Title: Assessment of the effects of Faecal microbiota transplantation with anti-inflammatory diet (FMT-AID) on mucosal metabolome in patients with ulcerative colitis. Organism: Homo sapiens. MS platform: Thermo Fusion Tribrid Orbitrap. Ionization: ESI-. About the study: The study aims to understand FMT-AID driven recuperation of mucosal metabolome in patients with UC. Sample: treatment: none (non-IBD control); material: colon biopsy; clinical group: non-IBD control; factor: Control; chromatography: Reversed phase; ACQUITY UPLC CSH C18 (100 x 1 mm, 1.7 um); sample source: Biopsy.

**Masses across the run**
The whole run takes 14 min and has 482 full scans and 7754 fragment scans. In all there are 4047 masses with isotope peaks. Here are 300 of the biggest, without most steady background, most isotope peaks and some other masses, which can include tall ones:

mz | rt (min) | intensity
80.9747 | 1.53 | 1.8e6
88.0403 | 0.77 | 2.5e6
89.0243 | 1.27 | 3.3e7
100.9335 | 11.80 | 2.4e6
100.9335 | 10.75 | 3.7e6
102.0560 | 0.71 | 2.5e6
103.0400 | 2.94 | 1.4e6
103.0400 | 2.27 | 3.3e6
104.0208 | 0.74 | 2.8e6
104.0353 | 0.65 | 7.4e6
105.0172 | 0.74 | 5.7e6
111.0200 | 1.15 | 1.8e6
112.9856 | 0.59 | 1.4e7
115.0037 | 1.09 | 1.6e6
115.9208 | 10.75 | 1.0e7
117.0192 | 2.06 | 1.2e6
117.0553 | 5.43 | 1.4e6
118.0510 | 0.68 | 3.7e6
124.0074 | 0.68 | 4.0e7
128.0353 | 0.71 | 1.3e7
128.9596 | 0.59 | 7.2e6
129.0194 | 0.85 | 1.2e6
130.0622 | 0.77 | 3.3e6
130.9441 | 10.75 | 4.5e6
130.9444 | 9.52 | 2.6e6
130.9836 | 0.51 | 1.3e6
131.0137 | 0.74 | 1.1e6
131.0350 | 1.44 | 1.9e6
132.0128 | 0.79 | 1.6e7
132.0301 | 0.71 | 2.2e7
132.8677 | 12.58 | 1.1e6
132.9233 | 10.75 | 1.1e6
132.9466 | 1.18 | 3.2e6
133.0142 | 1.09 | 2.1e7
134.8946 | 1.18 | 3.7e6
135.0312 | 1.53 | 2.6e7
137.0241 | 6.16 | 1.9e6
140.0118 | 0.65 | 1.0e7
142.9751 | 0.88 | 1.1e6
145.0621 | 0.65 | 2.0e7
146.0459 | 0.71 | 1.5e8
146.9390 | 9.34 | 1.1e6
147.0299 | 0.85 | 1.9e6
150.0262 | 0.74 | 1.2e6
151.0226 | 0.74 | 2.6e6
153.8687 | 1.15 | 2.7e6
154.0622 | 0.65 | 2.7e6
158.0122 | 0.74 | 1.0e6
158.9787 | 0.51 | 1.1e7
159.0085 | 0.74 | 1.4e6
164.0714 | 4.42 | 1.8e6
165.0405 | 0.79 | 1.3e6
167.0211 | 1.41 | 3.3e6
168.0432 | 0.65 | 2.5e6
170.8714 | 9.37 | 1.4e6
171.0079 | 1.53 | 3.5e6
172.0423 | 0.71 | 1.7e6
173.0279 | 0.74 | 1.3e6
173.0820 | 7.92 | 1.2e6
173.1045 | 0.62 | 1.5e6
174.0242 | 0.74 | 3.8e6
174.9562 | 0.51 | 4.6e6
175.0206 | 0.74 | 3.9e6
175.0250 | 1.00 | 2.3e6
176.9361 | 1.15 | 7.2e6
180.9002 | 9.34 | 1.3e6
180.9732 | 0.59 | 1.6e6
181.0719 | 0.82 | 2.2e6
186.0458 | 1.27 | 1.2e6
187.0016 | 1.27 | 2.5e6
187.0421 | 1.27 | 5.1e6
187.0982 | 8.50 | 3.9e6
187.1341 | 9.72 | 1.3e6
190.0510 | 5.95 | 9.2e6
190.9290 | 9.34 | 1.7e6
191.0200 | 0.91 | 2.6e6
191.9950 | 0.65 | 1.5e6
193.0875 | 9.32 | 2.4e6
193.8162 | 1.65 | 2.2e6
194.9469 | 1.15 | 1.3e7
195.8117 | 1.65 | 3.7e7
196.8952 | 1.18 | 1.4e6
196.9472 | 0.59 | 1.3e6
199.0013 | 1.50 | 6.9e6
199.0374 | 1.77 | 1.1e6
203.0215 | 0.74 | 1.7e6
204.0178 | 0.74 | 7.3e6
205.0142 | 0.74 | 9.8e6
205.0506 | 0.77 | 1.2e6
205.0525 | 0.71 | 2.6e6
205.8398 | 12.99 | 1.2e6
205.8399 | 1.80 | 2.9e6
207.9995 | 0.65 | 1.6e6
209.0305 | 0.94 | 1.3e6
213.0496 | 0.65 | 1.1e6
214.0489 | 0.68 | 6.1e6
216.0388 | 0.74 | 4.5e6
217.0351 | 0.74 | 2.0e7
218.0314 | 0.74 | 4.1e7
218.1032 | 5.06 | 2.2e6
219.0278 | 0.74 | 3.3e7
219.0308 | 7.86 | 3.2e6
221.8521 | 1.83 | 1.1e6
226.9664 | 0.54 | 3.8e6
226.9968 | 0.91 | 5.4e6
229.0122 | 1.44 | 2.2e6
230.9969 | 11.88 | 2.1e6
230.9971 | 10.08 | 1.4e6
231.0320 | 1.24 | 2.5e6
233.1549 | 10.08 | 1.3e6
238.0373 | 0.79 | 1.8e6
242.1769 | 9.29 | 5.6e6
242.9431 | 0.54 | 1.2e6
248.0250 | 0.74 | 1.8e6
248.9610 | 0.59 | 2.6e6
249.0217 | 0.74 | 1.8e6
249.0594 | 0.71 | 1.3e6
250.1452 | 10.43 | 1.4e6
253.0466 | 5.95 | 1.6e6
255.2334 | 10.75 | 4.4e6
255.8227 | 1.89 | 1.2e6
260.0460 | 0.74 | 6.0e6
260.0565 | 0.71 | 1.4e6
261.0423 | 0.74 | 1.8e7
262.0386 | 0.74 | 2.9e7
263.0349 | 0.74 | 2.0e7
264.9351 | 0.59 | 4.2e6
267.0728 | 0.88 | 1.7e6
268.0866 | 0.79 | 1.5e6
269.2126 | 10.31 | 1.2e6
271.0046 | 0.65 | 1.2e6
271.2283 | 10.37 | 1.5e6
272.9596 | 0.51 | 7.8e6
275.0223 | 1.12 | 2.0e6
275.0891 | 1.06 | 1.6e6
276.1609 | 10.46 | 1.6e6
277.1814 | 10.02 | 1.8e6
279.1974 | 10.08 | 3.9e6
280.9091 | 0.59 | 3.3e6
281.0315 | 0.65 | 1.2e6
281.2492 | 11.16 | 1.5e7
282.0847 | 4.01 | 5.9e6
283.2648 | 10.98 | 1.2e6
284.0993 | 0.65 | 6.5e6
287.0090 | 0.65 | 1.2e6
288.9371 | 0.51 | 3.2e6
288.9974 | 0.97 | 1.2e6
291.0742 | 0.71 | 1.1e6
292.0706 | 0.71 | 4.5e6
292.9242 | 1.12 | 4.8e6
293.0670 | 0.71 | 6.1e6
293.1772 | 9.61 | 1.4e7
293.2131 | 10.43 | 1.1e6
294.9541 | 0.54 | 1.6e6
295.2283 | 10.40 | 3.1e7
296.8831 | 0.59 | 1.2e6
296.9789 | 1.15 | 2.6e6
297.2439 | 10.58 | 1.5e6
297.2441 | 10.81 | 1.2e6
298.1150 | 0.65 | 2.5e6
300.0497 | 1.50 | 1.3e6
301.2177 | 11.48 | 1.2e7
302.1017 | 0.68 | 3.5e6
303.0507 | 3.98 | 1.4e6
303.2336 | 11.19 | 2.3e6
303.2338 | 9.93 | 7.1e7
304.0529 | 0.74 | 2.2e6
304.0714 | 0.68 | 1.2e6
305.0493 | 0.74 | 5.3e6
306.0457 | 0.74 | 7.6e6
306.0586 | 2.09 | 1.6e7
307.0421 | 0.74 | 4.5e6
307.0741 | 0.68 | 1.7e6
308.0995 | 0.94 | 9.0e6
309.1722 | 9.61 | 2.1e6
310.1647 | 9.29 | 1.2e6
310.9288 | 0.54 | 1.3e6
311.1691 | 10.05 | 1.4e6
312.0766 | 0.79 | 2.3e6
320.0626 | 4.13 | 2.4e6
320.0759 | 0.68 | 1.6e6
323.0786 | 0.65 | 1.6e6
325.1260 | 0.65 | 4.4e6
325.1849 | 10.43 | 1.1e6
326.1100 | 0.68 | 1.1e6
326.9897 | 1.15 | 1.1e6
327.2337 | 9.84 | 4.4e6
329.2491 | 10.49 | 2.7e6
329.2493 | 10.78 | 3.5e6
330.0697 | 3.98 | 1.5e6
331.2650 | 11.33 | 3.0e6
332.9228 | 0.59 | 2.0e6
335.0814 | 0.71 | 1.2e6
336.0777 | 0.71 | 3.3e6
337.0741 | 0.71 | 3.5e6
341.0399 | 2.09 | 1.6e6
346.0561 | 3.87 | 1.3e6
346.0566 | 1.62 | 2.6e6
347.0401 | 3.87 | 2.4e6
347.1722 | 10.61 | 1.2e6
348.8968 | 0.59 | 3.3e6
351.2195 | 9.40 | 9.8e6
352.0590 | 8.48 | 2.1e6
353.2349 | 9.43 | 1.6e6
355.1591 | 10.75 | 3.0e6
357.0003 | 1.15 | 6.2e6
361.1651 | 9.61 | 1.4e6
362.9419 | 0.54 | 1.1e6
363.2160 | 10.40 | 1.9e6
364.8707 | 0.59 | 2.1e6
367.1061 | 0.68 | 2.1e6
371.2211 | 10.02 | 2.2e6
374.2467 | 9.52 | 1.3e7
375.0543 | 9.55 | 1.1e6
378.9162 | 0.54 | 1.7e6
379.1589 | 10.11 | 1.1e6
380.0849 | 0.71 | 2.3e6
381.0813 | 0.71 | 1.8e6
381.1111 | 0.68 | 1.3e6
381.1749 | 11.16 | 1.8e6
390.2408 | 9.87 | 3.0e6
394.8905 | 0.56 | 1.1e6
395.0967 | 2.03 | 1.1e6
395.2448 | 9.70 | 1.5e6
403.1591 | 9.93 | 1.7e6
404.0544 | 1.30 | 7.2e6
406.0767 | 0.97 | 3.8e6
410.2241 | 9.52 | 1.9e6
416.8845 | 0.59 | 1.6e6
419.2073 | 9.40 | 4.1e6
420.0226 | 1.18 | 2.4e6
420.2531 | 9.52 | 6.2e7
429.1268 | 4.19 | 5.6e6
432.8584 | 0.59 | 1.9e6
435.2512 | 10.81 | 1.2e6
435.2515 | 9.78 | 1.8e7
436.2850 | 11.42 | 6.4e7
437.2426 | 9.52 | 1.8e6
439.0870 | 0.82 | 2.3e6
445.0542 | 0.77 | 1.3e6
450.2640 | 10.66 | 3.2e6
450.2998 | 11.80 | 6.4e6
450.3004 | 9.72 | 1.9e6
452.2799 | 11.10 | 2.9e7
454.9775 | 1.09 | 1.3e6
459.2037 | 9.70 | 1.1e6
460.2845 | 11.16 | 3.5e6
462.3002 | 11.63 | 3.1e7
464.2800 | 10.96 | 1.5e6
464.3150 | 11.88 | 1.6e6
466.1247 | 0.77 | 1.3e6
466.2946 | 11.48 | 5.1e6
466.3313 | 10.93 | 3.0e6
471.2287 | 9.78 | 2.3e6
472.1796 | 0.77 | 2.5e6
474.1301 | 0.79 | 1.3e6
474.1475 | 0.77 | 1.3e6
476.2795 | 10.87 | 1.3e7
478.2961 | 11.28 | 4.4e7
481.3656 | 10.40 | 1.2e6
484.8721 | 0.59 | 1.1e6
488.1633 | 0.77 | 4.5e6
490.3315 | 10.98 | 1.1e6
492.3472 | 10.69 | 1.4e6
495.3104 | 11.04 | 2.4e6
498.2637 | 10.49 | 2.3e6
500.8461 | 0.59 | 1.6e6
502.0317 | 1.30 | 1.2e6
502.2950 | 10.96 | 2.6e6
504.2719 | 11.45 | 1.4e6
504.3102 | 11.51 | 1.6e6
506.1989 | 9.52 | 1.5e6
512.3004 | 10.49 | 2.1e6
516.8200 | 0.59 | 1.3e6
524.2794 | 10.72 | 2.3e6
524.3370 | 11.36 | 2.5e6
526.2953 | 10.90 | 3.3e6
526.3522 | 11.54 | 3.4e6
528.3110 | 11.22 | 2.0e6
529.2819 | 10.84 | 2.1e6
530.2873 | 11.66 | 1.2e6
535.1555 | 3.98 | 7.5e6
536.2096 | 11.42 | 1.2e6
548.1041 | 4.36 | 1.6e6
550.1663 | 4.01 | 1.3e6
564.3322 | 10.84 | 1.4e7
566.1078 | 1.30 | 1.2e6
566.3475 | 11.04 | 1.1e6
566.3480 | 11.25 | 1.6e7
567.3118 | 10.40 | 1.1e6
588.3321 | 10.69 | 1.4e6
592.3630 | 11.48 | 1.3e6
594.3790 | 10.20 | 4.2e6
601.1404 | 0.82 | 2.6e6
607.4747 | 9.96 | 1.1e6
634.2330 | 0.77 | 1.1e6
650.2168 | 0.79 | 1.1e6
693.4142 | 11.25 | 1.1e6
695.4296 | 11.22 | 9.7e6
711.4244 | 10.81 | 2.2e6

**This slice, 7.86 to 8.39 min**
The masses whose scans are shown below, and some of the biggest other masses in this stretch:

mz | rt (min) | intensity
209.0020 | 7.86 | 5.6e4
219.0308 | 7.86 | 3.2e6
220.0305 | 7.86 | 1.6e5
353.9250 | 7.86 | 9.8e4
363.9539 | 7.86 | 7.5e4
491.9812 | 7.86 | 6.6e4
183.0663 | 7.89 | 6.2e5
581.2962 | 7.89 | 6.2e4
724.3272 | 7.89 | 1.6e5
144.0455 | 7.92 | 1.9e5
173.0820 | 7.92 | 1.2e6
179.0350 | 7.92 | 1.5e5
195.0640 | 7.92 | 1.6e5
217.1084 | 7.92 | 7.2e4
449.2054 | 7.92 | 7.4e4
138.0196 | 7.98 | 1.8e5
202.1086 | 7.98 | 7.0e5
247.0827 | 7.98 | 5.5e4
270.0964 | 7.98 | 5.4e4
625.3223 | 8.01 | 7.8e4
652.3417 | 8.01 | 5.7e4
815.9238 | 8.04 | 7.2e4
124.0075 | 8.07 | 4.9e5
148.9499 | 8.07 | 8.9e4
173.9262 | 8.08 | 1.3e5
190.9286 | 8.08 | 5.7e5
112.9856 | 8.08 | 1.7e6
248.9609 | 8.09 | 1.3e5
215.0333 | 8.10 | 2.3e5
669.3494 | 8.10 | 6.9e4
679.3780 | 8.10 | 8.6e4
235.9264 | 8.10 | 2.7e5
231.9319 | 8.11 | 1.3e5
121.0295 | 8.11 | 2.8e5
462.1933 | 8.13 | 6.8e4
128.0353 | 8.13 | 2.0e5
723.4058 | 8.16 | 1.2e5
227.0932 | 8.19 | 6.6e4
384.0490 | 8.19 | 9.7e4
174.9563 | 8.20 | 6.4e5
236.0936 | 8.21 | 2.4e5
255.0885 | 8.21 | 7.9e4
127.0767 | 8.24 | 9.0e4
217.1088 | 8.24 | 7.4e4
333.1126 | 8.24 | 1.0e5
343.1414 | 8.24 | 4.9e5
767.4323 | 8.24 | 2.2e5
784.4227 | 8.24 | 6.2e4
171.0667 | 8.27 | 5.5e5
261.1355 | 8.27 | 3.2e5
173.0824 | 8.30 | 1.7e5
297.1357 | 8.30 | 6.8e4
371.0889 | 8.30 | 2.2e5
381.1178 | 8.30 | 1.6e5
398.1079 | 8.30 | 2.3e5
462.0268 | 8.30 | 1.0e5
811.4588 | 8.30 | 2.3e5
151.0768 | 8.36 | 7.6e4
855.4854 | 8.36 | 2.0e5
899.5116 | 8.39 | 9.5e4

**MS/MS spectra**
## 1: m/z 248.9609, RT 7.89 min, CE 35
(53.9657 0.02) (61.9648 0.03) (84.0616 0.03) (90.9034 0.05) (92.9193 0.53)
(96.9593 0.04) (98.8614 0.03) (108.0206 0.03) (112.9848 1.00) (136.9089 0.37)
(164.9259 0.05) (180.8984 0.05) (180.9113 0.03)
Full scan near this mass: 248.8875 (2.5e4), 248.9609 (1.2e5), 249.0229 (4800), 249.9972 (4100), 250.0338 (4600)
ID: Reads as inorganic or metal-containing ion. A better scan would help confirm this. Estimated probability 0.78.

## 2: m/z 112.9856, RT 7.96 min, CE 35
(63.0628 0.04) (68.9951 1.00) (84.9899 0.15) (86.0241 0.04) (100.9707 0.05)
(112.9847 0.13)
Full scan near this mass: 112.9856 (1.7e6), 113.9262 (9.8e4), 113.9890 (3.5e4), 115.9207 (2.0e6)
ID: [M-H]- of C2HF3O2, probably Trifluoroacetic acid, O=C(O)C(F)(F)F. Estimated probability 0.81.
Chance of each structure for C2HF3O2 [M-H]-: 81% Trifluoroacetic acid, O=C(O)C(F)(F)F; 19% none of these
Peak formulas, by exact mass: m/z 68.9951 CF3- (loss of CO2); m/z 84.9899 CF3O- (loss of CO); m/z 112.9847 C2F3O2- (precursor)

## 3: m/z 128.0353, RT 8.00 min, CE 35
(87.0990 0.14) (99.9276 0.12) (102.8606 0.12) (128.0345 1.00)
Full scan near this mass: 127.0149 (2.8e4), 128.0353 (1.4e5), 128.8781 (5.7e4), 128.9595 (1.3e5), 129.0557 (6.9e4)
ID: Composition C5H6NO3-; not identified further.

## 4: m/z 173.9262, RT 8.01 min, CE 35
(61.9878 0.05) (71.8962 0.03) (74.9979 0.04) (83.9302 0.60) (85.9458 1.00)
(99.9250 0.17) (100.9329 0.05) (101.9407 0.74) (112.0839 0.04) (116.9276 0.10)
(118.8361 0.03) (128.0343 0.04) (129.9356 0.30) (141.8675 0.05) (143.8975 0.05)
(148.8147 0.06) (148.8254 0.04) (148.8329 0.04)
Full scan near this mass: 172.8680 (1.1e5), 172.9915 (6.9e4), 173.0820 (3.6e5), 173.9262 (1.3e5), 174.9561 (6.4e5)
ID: Reads as inorganic or metal-containing ion. Estimated probability 0.80.

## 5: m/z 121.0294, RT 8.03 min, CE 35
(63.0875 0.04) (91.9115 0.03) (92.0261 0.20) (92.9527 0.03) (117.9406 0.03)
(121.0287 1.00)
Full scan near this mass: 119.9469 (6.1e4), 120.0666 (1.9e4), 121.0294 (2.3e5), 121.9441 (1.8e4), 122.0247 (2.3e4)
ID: Ion C7H5O2-, likely [M-H]- of C7H6O2; structure open. Estimated probability 0.81.
Chance of each structure for C7H6O2 [M-H]-: 36% 4-hydroxybenzaldehyde, O=Cc1ccc(O)cc1; 11% 2-Hydroxybenzaldehyde, O=Cc1ccccc1O; 53% none of these
Peak formulas, by exact mass: m/z 92.0261 C6H4O-•; m/z 121.0287 C7H5O2- (precursor)

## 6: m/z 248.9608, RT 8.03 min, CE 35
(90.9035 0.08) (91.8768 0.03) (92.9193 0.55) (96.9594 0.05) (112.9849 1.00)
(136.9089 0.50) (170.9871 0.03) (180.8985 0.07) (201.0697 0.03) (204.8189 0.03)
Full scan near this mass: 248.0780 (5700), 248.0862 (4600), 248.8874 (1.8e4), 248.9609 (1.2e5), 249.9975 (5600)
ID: Reads as inorganic or metal-containing ion. A better scan would help confirm this. Estimated probability 0.78.

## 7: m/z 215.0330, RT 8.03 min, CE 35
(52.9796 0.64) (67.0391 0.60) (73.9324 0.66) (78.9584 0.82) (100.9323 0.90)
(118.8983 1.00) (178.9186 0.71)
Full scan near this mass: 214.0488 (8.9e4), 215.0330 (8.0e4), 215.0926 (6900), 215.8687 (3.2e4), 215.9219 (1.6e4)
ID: Ion C5H12O7P-, likely [M-H]- of C5H13O7P; structure open. Much of the strong signal is not assigned to this ion.

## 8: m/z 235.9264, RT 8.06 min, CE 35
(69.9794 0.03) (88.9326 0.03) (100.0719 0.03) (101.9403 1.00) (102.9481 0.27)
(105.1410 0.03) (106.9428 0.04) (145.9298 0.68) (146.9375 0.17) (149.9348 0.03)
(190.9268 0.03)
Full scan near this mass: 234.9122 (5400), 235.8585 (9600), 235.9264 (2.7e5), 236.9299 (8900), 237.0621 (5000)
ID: Reads as inorganic or metal-containing ion. Estimated probability 0.80.

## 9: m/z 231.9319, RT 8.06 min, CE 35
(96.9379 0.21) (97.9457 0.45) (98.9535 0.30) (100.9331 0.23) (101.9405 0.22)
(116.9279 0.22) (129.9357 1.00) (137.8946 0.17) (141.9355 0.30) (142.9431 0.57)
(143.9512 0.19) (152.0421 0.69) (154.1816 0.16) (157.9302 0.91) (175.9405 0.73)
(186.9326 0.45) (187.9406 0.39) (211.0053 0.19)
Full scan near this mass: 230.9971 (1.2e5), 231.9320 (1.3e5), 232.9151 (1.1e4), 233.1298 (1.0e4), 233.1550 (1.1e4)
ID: Reads as inorganic or metal-containing ion. Estimated probability 0.80.

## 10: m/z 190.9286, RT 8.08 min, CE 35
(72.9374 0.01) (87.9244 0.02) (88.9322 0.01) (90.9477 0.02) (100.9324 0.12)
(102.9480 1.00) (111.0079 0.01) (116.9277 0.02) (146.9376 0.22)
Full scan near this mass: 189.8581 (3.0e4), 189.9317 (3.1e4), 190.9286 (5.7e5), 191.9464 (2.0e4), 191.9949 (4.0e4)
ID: Reads as inorganic or metal-containing ion. Estimated probability 0.80.

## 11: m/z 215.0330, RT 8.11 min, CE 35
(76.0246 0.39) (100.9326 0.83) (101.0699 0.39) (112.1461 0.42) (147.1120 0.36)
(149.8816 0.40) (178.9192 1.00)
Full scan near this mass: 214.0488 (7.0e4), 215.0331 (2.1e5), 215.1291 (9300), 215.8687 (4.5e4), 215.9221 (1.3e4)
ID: Ion formula probably C5H12O7P-. Much of the strong signal is not assigned to this ion.

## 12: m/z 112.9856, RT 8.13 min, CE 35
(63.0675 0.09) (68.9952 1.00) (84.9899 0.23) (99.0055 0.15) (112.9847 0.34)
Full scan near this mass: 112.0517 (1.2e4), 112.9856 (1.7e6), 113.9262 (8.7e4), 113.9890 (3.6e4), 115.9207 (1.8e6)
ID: [M-H]- of C2HF3O2, probably Trifluoroacetic acid, O=C(O)C(F)(F)F. Estimated probability 0.80.
Chance of each structure for C2HF3O2 [M-H]-: 80% Trifluoroacetic acid, O=C(O)C(F)(F)F; 20% none of these
Peak formulas, by exact mass: m/z 68.9952 CF3- (loss of CO2); m/z 84.9899 CF3O- (loss of CO); m/z 112.9847 C2F3O2- (precursor)

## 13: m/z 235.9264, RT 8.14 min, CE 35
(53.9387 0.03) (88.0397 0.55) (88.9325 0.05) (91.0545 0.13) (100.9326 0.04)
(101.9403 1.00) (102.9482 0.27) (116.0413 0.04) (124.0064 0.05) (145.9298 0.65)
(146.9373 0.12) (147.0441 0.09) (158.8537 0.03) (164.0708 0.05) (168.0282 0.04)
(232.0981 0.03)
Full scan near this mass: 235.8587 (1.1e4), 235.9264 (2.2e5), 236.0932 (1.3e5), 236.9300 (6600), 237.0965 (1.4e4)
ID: Reads as inorganic or metal-containing ion. Estimated probability 0.80.

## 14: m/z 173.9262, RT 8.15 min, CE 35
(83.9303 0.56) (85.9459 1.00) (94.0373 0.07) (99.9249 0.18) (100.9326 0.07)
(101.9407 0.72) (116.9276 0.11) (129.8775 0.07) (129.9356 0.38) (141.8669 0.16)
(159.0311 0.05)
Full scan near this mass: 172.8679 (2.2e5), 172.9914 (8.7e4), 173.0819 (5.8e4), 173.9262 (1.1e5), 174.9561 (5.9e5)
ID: Reads as inorganic or metal-containing ion. Estimated probability 0.80.

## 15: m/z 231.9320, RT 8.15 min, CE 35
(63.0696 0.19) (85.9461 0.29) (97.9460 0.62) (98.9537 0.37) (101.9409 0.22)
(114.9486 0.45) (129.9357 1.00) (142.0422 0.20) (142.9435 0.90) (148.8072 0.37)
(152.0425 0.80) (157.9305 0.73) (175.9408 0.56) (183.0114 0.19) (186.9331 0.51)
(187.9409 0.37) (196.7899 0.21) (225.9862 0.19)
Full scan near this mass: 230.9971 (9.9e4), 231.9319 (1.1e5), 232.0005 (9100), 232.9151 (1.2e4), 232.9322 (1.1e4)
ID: Reads as inorganic or metal-containing ion. Estimated probability 0.80.

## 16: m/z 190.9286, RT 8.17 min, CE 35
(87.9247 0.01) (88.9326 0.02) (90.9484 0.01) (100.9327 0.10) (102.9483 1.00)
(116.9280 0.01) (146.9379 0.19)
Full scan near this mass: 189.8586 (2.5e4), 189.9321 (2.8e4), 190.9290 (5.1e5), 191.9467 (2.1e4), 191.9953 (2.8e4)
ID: Reads as inorganic or metal-containing ion. Estimated probability 0.80.

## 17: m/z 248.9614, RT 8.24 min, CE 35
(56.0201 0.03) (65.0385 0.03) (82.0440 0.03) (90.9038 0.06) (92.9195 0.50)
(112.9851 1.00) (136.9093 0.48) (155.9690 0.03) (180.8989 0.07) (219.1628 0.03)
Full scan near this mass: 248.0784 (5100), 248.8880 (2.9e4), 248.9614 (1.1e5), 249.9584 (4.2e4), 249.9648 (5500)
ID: Reads as inorganic or metal-containing ion. A better scan would help confirm this. Estimated probability 0.78.

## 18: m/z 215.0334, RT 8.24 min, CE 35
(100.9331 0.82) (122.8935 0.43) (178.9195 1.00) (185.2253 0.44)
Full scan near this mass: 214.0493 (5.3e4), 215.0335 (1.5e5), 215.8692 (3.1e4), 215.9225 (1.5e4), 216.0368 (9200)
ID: Ion formula probably C5H12O7P-. Much of the strong signal is not assigned to this ion.

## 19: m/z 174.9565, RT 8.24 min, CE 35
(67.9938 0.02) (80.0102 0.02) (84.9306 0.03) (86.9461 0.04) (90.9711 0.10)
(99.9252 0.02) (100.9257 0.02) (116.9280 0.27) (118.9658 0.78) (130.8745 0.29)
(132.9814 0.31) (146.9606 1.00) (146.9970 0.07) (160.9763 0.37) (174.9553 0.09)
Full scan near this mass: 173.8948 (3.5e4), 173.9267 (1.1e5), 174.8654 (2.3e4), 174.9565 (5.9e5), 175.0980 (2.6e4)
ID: Probably not a sample metabolite as such: calcium adduct ion, CaC3H3O6-. Estimated probability 0.89.

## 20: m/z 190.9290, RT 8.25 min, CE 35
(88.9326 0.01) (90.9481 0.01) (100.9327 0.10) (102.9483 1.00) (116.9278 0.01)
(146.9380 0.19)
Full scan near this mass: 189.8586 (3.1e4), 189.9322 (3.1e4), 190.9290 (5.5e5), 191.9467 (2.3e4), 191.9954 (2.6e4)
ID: Reads as inorganic or metal-containing ion. Estimated probability 0.80.

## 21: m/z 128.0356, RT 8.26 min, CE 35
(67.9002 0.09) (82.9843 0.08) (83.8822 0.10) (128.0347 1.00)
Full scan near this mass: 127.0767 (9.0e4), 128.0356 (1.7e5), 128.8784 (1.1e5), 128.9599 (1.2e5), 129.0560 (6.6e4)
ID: Composition C5H6NO3-; not identified further.

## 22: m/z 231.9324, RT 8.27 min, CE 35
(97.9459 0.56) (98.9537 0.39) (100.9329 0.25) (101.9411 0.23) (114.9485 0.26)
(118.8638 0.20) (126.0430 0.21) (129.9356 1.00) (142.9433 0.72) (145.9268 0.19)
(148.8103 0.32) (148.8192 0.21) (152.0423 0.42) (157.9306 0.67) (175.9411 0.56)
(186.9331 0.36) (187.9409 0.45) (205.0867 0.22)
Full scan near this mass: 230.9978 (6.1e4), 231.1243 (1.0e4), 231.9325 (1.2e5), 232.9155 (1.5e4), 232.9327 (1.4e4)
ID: Reads as inorganic or metal-containing ion. Estimated probability 0.80.

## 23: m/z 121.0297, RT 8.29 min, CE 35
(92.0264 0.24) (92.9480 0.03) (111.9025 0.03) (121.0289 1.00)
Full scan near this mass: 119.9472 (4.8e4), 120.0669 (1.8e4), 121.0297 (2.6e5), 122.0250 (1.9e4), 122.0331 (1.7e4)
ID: Ion C7H5O2-, likely [M-H]- of C7H6O2; structure open. Estimated probability 0.84.
Chance of each structure for C7H6O2 [M-H]-: 36% 4-hydroxybenzaldehyde, O=Cc1ccc(O)cc1; 11% 2-Hydroxybenzaldehyde, O=Cc1ccccc1O; 53% none of these
Peak formulas, by exact mass: m/z 92.0264 C6H4O-•; m/z 121.0289 C7H5O2- (precursor)

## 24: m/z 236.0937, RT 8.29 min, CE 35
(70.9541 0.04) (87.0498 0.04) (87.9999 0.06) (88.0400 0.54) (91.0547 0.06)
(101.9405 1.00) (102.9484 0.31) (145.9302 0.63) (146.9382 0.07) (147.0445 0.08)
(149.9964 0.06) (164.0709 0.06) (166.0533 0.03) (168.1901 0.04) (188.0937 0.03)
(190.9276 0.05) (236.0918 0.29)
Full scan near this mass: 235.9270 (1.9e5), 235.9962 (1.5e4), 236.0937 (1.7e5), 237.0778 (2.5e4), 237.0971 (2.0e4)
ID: Ion C12H14NO4-, likely [M-H]- of C12H15NO4; structure open. Much of the strong signal is not assigned to this ion. The spectrum may be mixed.

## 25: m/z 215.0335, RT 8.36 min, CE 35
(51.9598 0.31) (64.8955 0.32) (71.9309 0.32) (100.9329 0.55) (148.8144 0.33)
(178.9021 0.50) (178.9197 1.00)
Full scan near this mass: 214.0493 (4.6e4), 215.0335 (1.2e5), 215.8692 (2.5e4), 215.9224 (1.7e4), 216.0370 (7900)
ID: Ion formula probably C5H12O7P-. Much of the strong signal is not assigned to this ion.

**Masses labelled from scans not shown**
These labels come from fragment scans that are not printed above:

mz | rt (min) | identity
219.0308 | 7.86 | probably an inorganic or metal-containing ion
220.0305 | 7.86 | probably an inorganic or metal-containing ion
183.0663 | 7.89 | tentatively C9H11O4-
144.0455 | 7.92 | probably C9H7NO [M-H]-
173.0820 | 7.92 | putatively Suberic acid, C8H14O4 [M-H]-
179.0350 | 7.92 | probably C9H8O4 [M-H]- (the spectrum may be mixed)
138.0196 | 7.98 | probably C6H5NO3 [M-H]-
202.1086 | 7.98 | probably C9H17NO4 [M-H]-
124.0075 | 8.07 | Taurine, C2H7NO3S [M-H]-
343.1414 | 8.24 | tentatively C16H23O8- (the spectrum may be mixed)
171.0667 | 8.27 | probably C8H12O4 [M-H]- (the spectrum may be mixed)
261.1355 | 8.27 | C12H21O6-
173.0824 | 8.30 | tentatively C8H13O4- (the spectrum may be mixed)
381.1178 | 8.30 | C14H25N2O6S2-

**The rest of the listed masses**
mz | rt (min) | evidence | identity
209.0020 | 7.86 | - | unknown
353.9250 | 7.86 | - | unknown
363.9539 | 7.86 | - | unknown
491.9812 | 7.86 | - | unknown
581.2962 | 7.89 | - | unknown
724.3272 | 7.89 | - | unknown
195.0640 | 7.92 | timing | probably [M+Na-2H]- of the molecule that gives 173.0820 (putatively Suberic acid)
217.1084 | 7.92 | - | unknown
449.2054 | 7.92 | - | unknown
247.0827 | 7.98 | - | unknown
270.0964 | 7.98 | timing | probably [M-H+HCOONa]- of the molecule that gives 202.1086 (C9H17NO4)
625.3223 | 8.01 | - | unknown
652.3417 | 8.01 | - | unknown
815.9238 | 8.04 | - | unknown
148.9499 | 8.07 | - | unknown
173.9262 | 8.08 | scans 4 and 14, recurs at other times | probably an inorganic or metal-containing ion (perhaps background, or a peak's tail)
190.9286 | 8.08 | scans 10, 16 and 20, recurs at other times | probably an inorganic or metal-containing ion (perhaps background, or a peak's tail)
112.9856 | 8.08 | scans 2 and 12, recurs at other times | likely Trifluoroacetic acid, C2HF3O2 [M-H]-, usually a lab contaminant (perhaps background, or a peak's tail)
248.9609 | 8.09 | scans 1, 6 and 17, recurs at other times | probably an inorganic or metal-containing ion (perhaps background, or a peak's tail)
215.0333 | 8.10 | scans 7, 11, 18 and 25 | probably C5H13O7P [M-H]- (the spectrum may be mixed)
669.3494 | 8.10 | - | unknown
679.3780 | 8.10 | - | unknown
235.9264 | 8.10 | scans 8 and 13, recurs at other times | probably an inorganic or metal-containing ion (perhaps background, or a peak's tail)
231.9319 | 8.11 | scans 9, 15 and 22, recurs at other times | probably an inorganic or metal-containing ion (perhaps background, or a peak's tail)
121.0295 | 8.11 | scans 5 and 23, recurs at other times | probably C7H6O2 [M-H]- (perhaps background, or a peak's tail)
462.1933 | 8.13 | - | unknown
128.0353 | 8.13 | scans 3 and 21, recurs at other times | probably C5H6NO3- (perhaps background, or a peak's tail)
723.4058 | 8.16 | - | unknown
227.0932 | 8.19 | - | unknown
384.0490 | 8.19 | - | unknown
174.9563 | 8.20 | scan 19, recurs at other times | probably a calcium adduct ion (perhaps background, or a peak's tail)
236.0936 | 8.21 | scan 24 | probably C12H15NO4 [M-H]- (the spectrum may be mixed)
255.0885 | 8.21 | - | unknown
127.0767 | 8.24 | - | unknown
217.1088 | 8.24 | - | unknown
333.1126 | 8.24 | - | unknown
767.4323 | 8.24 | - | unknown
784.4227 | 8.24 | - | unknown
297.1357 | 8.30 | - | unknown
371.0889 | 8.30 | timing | probably [M+Cl]- of the molecule that gives 381.1178 (C13H24N2O4S2)
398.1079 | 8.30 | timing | probably [M+NO3]- of the molecule that gives 381.1178 (C13H24N2O4S2)
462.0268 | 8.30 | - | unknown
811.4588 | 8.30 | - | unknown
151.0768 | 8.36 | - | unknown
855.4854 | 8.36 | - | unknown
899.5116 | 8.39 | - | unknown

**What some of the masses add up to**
- At 7.92 min, 2 masses probably come from one molecule, putatively Suberic acid (C8H14O4): 173.0820 [M-H]- and 195.0640 [M+Na-2H]-.
- At 7.98 min, 2 masses probably come from one molecule, C9H17NO4: 202.1086 [M-H]- and 270.0964 [M-H+HCOONa]-.
- At 8.30 min, 3 masses probably come from one molecule, C13H24N2O4S2: 381.1178 [M+HCOO]-, 371.0889 [M+Cl]- and 398.1079 [M+NO3]-.